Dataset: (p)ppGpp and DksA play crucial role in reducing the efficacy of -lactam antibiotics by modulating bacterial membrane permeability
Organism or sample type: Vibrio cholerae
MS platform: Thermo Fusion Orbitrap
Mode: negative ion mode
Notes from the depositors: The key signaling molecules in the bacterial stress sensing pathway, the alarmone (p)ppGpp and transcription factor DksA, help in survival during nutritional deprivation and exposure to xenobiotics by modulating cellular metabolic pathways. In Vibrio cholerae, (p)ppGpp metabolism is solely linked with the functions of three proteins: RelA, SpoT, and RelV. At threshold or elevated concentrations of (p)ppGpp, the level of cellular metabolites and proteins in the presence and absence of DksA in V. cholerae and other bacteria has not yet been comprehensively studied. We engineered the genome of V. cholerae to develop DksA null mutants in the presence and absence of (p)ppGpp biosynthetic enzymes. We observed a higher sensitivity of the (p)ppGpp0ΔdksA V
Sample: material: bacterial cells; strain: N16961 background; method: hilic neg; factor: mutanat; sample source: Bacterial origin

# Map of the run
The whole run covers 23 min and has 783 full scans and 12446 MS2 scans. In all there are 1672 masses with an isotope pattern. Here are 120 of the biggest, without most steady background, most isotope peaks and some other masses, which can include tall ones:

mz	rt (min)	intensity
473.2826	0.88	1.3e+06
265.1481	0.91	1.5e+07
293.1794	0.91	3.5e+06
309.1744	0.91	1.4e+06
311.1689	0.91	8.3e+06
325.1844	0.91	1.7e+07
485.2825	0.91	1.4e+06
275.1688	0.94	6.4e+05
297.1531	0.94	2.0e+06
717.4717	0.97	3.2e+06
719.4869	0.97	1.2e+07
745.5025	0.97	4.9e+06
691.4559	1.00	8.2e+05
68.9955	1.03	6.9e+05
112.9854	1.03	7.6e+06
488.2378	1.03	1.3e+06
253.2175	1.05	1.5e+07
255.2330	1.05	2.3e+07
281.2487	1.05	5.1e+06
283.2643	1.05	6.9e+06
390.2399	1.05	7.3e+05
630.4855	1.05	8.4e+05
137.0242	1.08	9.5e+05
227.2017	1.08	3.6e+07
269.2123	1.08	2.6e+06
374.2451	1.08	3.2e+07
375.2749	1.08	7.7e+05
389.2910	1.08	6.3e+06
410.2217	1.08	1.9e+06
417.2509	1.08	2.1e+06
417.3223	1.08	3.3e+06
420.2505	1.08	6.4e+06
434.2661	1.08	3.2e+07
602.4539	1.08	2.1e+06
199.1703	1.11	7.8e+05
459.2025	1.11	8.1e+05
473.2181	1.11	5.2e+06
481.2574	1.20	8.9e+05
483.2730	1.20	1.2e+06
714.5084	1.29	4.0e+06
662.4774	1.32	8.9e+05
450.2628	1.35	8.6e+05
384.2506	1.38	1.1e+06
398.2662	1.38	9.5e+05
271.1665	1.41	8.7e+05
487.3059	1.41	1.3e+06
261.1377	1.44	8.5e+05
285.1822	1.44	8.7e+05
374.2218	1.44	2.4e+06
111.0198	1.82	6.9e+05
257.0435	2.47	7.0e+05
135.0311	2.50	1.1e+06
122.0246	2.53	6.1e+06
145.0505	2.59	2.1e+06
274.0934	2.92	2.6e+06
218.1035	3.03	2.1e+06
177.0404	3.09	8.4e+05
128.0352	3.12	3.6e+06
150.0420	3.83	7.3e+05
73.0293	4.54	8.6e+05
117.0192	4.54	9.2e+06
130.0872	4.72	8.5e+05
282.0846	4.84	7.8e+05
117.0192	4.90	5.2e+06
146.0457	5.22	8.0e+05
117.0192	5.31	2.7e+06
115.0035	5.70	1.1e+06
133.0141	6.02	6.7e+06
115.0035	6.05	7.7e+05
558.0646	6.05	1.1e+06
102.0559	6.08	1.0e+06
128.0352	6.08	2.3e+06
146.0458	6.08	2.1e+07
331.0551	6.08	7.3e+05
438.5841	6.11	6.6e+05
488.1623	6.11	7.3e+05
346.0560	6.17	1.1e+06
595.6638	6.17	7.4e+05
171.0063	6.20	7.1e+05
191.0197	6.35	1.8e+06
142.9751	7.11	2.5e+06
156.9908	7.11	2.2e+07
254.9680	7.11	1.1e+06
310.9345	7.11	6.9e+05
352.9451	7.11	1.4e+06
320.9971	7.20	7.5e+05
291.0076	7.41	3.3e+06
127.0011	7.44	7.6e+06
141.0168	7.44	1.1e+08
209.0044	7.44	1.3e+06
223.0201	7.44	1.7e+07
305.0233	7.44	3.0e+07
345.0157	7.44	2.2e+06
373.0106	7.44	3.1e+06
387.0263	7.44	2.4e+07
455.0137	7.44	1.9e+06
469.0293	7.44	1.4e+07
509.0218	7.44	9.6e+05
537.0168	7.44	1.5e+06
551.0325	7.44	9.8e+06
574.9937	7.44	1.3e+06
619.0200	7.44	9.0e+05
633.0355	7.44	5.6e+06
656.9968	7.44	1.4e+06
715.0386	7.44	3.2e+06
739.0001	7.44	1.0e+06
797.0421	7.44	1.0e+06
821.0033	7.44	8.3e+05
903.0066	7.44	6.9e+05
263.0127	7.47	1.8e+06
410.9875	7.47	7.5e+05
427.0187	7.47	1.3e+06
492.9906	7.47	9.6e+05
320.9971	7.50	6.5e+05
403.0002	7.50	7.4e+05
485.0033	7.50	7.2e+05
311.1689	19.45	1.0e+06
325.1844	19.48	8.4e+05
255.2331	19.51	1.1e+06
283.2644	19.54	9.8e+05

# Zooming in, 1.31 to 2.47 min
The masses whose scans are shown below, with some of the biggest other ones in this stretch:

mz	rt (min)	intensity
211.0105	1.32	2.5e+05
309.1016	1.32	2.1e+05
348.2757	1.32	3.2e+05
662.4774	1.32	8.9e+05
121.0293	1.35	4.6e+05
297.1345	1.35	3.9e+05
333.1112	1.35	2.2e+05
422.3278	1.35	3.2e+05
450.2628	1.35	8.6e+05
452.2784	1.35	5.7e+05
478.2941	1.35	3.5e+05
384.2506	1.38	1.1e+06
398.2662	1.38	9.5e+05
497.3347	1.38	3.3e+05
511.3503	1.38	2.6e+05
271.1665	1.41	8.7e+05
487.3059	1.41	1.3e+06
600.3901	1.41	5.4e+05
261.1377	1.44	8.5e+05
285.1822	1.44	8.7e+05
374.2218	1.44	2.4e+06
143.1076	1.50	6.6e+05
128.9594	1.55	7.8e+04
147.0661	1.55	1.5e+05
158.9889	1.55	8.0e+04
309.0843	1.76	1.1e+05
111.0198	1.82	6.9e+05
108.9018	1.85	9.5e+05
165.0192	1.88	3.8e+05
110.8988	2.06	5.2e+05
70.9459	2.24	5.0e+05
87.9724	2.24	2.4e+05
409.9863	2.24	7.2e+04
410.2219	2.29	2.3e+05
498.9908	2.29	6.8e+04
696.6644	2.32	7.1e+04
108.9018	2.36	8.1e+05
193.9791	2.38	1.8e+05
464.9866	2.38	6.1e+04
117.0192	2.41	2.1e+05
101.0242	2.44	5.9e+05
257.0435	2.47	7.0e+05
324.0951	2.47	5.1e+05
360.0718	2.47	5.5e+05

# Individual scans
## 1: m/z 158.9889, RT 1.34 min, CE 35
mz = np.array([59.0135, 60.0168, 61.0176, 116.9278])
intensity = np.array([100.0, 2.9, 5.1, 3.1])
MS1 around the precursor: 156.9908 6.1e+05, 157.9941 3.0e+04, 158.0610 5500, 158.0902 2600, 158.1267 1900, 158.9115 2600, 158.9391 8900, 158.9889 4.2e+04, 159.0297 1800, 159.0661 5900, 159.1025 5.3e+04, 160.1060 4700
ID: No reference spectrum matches. Formula candidates: C3H8ClO3S- 0.09. The spectrum may be mixed.

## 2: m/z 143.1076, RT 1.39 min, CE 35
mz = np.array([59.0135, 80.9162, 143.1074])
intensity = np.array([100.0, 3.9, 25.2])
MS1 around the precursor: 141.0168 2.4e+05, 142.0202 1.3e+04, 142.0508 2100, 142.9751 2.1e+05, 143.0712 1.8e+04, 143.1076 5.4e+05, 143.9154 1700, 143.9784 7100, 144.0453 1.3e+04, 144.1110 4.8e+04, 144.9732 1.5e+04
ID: C8H15O2-; most likely C8H16O2 as [M-H]-. No structure assigned. Estimated probability 0.85.
Ranked candidates for C8H16O2 [M-H]-: octanoate, CCCCCCCC(=O)O 0.27; Hexyl acetate, CCCCCCOC(C)=O 0.06; none of these 0.67
Fragment ions: m/z 59.0135 C2H3O2- (loss of C6H12); m/z 143.1074 precursor

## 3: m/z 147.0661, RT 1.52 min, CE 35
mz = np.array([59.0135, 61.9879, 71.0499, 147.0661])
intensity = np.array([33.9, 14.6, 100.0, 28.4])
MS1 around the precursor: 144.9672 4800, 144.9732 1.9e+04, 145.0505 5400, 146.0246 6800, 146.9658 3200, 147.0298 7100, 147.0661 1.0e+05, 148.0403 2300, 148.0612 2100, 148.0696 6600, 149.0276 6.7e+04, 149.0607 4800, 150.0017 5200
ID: Composition C6H11O4-; not identified further. Estimated probability 0.99.
Fragment ions: m/z 59.0135 C2H3O2- (loss of C4H8O2); m/z 71.0499 C4H7O- (loss of C2H4O3); m/z 147.0661 precursor

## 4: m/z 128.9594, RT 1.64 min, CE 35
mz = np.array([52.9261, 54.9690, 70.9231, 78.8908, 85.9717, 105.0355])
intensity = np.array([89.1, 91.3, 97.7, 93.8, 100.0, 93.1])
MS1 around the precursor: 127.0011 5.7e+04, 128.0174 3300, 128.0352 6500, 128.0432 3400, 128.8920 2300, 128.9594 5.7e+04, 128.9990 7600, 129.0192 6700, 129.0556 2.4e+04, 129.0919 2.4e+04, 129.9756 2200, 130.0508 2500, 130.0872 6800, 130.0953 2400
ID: Reads as inorganic or metal-containing ion. Estimated probability 0.65. The spectrum may be mixed.

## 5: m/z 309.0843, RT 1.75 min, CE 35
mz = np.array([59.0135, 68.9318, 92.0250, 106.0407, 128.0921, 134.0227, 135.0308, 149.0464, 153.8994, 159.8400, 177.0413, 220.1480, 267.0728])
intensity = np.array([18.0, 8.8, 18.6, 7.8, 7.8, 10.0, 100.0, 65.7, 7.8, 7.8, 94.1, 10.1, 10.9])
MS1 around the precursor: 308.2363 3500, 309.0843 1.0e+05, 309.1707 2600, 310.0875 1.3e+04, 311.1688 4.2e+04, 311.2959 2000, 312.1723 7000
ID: C12H13N4O6-; most likely C12H14N4O6 as [M-H]-. No structure assigned. Estimated probability 0.99.
Ranked candidates for C12H14N4O6 [M-H]-: CC(=O)OCC1OC(n2cnc3c(=O)[nH]cnc32)C(O)C1O 0.22; none of these 0.78
Fragment ions: m/z 59.0135 C2H3O2-; m/z 92.0250 C4H2N3-; m/z 106.0407 C5H4N3-; m/z 135.0308 C5H3N4O- (loss of C7H10O5); m/z 149.0464 C6H5N4O- (loss of C6H8O5); m/z 177.0413 C7H5N4O2- (loss of C5H8O4); m/z 267.0728 C10H11N4O5- (loss of C2H2O)

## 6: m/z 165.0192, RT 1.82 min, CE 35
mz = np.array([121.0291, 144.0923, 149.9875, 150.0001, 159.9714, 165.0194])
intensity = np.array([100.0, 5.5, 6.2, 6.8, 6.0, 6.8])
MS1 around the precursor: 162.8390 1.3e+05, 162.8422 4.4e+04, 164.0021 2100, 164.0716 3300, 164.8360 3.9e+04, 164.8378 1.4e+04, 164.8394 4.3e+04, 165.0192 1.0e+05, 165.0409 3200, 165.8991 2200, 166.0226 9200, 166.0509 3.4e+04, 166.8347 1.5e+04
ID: C8H5O4-; most likely C8H6O4 as [M-H]-. No structure assigned. Estimated probability 0.97.
Fragment ions: m/z 121.0291 C7H5O2- (loss of CO2); m/z 165.0194 precursor

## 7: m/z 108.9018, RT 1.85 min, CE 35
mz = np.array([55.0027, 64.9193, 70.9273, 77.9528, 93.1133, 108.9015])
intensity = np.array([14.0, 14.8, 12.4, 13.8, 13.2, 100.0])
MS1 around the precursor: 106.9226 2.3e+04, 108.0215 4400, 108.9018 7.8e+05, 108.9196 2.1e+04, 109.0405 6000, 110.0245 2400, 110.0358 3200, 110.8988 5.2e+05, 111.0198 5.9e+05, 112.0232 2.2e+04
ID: Reads as inorganic or metal-containing ion. Estimated probability 0.65.

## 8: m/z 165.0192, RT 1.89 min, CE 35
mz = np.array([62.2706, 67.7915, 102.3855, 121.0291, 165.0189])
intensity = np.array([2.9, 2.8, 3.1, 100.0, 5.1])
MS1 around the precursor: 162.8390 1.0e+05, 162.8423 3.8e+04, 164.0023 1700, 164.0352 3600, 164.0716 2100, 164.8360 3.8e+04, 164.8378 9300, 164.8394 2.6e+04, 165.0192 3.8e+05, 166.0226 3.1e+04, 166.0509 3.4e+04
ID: C8H5O4-; most likely C8H6O4 as [M-H]-. No structure assigned. A better scan would help confirm this. Estimated probability 0.86.
Fragment ions: m/z 121.0291 C7H5O2- (loss of CO2); m/z 165.0189 precursor

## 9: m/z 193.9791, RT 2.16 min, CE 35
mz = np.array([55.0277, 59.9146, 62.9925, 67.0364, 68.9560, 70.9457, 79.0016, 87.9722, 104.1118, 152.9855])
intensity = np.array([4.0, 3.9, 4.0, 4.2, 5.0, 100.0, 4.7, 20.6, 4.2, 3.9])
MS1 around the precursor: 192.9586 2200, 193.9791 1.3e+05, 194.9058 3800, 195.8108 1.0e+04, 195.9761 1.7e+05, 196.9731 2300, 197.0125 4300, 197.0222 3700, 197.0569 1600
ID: Reads as inorganic or metal-containing ion. Estimated probability 0.65.

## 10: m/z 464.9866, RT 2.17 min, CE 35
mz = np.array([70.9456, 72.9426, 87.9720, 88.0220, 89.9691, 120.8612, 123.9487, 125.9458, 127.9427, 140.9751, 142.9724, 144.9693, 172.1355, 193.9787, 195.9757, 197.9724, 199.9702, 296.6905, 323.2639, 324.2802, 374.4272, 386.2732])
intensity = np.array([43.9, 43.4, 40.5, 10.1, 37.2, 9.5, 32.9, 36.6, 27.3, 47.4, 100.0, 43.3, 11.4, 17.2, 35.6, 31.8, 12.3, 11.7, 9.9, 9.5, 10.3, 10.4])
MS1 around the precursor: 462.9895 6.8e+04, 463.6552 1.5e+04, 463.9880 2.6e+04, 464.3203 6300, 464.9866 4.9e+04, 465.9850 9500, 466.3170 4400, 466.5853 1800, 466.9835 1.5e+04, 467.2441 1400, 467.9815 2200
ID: Reads as inorganic or metal-containing ion. Estimated probability 0.80.

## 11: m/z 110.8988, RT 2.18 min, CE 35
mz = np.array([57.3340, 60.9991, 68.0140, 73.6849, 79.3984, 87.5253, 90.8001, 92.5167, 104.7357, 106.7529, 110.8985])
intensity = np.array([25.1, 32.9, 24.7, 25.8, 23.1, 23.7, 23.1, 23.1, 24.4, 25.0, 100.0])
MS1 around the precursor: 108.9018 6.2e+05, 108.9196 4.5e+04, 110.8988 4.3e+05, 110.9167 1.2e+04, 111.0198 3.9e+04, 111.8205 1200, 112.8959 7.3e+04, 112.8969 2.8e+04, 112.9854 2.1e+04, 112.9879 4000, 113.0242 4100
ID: Reads as inorganic or metal-containing ion. A better scan would help confirm this. Estimated probability 0.76.

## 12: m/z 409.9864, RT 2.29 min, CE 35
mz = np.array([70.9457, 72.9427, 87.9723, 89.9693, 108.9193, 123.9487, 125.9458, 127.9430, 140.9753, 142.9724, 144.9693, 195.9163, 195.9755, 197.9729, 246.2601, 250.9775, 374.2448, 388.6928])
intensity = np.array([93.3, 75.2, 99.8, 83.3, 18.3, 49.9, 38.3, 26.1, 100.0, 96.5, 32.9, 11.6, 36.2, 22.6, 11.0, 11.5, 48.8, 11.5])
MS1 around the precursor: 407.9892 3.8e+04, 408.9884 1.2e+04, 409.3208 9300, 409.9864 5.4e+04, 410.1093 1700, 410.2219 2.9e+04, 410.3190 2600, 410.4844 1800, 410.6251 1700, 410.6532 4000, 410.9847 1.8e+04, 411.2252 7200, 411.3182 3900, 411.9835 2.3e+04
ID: Reads as inorganic or metal-containing ion. Estimated probability 0.80.

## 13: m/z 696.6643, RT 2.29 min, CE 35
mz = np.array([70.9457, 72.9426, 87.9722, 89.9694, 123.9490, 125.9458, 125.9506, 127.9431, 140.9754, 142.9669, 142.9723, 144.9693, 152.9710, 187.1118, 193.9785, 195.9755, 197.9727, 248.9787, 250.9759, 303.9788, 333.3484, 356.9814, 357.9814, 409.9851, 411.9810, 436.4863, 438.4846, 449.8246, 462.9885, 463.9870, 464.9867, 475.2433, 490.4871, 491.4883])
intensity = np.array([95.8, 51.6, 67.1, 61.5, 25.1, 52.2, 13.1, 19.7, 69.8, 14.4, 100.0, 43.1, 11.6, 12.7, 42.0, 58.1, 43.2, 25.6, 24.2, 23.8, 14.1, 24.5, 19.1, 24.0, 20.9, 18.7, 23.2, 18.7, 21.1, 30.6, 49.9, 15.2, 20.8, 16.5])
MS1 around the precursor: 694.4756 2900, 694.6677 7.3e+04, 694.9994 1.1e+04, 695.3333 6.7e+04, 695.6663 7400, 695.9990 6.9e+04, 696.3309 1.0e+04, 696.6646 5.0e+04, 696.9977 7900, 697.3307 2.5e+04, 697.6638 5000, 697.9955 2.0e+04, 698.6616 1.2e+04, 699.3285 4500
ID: Reads as inorganic or metal-containing ion. Estimated probability 0.80. The spectrum may be mixed.

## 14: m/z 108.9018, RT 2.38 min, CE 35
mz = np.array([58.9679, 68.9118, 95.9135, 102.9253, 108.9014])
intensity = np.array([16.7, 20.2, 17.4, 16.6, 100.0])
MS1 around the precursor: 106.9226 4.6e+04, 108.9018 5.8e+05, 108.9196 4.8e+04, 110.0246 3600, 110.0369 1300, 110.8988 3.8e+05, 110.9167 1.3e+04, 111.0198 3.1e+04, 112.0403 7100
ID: Reads as inorganic or metal-containing ion. Estimated probability 0.65.

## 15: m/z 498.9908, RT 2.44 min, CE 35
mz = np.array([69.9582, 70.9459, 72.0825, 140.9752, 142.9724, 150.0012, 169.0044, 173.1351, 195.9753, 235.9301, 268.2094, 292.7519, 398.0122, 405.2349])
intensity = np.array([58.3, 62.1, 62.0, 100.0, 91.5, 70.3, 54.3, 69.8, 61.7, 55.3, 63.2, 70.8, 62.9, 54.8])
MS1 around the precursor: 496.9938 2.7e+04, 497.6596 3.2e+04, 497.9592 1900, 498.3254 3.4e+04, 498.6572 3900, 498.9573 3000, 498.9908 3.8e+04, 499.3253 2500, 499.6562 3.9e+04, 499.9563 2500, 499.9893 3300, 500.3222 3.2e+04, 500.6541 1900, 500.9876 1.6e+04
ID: Reads as inorganic or metal-containing ion. A better scan would help confirm this. Estimated probability 0.78. The spectrum may be mixed.

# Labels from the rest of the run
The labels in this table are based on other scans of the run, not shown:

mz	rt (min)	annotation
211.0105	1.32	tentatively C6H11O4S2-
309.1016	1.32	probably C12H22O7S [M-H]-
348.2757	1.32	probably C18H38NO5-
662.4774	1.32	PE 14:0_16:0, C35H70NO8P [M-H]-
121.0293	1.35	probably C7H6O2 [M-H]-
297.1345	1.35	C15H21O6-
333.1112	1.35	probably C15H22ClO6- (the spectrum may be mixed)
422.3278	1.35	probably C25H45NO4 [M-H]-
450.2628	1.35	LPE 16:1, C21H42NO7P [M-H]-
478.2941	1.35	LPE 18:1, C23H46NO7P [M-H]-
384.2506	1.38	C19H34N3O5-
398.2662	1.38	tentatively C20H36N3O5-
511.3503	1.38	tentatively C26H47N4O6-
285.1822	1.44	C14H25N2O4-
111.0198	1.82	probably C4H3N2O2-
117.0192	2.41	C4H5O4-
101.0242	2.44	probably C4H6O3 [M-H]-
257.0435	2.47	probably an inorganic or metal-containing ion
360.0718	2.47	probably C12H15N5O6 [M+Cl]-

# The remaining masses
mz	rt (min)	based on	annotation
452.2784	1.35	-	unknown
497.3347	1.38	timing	probably [M+HCOO]- of the molecule that gives 511.3503 (tentatively C24H44N4O4)
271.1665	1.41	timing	probably [M+HCOO]- of the molecule that gives 285.1822 (C12H22N2O2)
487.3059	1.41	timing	probably [M+Cl]- of the molecule that gives 511.3503 (tentatively C24H44N4O4)
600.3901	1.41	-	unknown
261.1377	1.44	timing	probably [M+Cl]- of the molecule that gives 285.1822 (C12H22N2O2)
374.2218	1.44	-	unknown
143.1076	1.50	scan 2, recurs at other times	probably C8H16O2 [M-H]- (perhaps background, or a peak's tail)
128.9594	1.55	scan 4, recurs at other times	probably an inorganic or metal-containing ion (perhaps background, or a peak's tail)
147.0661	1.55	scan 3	C6H11O4-
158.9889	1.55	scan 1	unknown
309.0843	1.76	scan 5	probably C12H14N4O6 [M-H]-
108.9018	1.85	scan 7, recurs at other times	probably an inorganic or metal-containing ion (perhaps background, or a peak's tail)
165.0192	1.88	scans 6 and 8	probably C8H6O4 [M-H]-
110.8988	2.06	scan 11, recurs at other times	probably an inorganic or metal-containing ion (perhaps background, or a peak's tail)
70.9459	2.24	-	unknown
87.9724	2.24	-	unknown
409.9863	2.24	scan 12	probably an inorganic or metal-containing ion
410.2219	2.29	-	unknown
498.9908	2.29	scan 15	probably an inorganic or metal-containing ion
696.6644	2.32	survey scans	probably an isotope peak of 694.6674
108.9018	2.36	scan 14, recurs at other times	probably an inorganic or metal-containing ion (perhaps background, or a peak's tail)
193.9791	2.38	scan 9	probably an inorganic or metal-containing ion
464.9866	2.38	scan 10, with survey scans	probably an isotope peak of 462.9896
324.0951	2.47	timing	probably [M-H]- of the molecule that gives 360.0718 (C12H15N5O6)

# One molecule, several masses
- At 1.38 min, 3 masses probably come from one molecule, C24H44N4O4: 511.3503 [M+CH3COO]-, 497.3347 [M+HCOO]- and 487.3059 [M+Cl]-.
- At 1.44 min, 3 masses probably come from one molecule, C12H22N2O2: 285.1822 [M+CH3COO]-, 271.1665 [M+HCOO]- and 261.1377 [M+Cl]-.
- At 2.47 min, 2 masses probably come from one molecule, C12H15N5O6: 360.0718 [M+Cl]- and 324.0951 [M-H]-.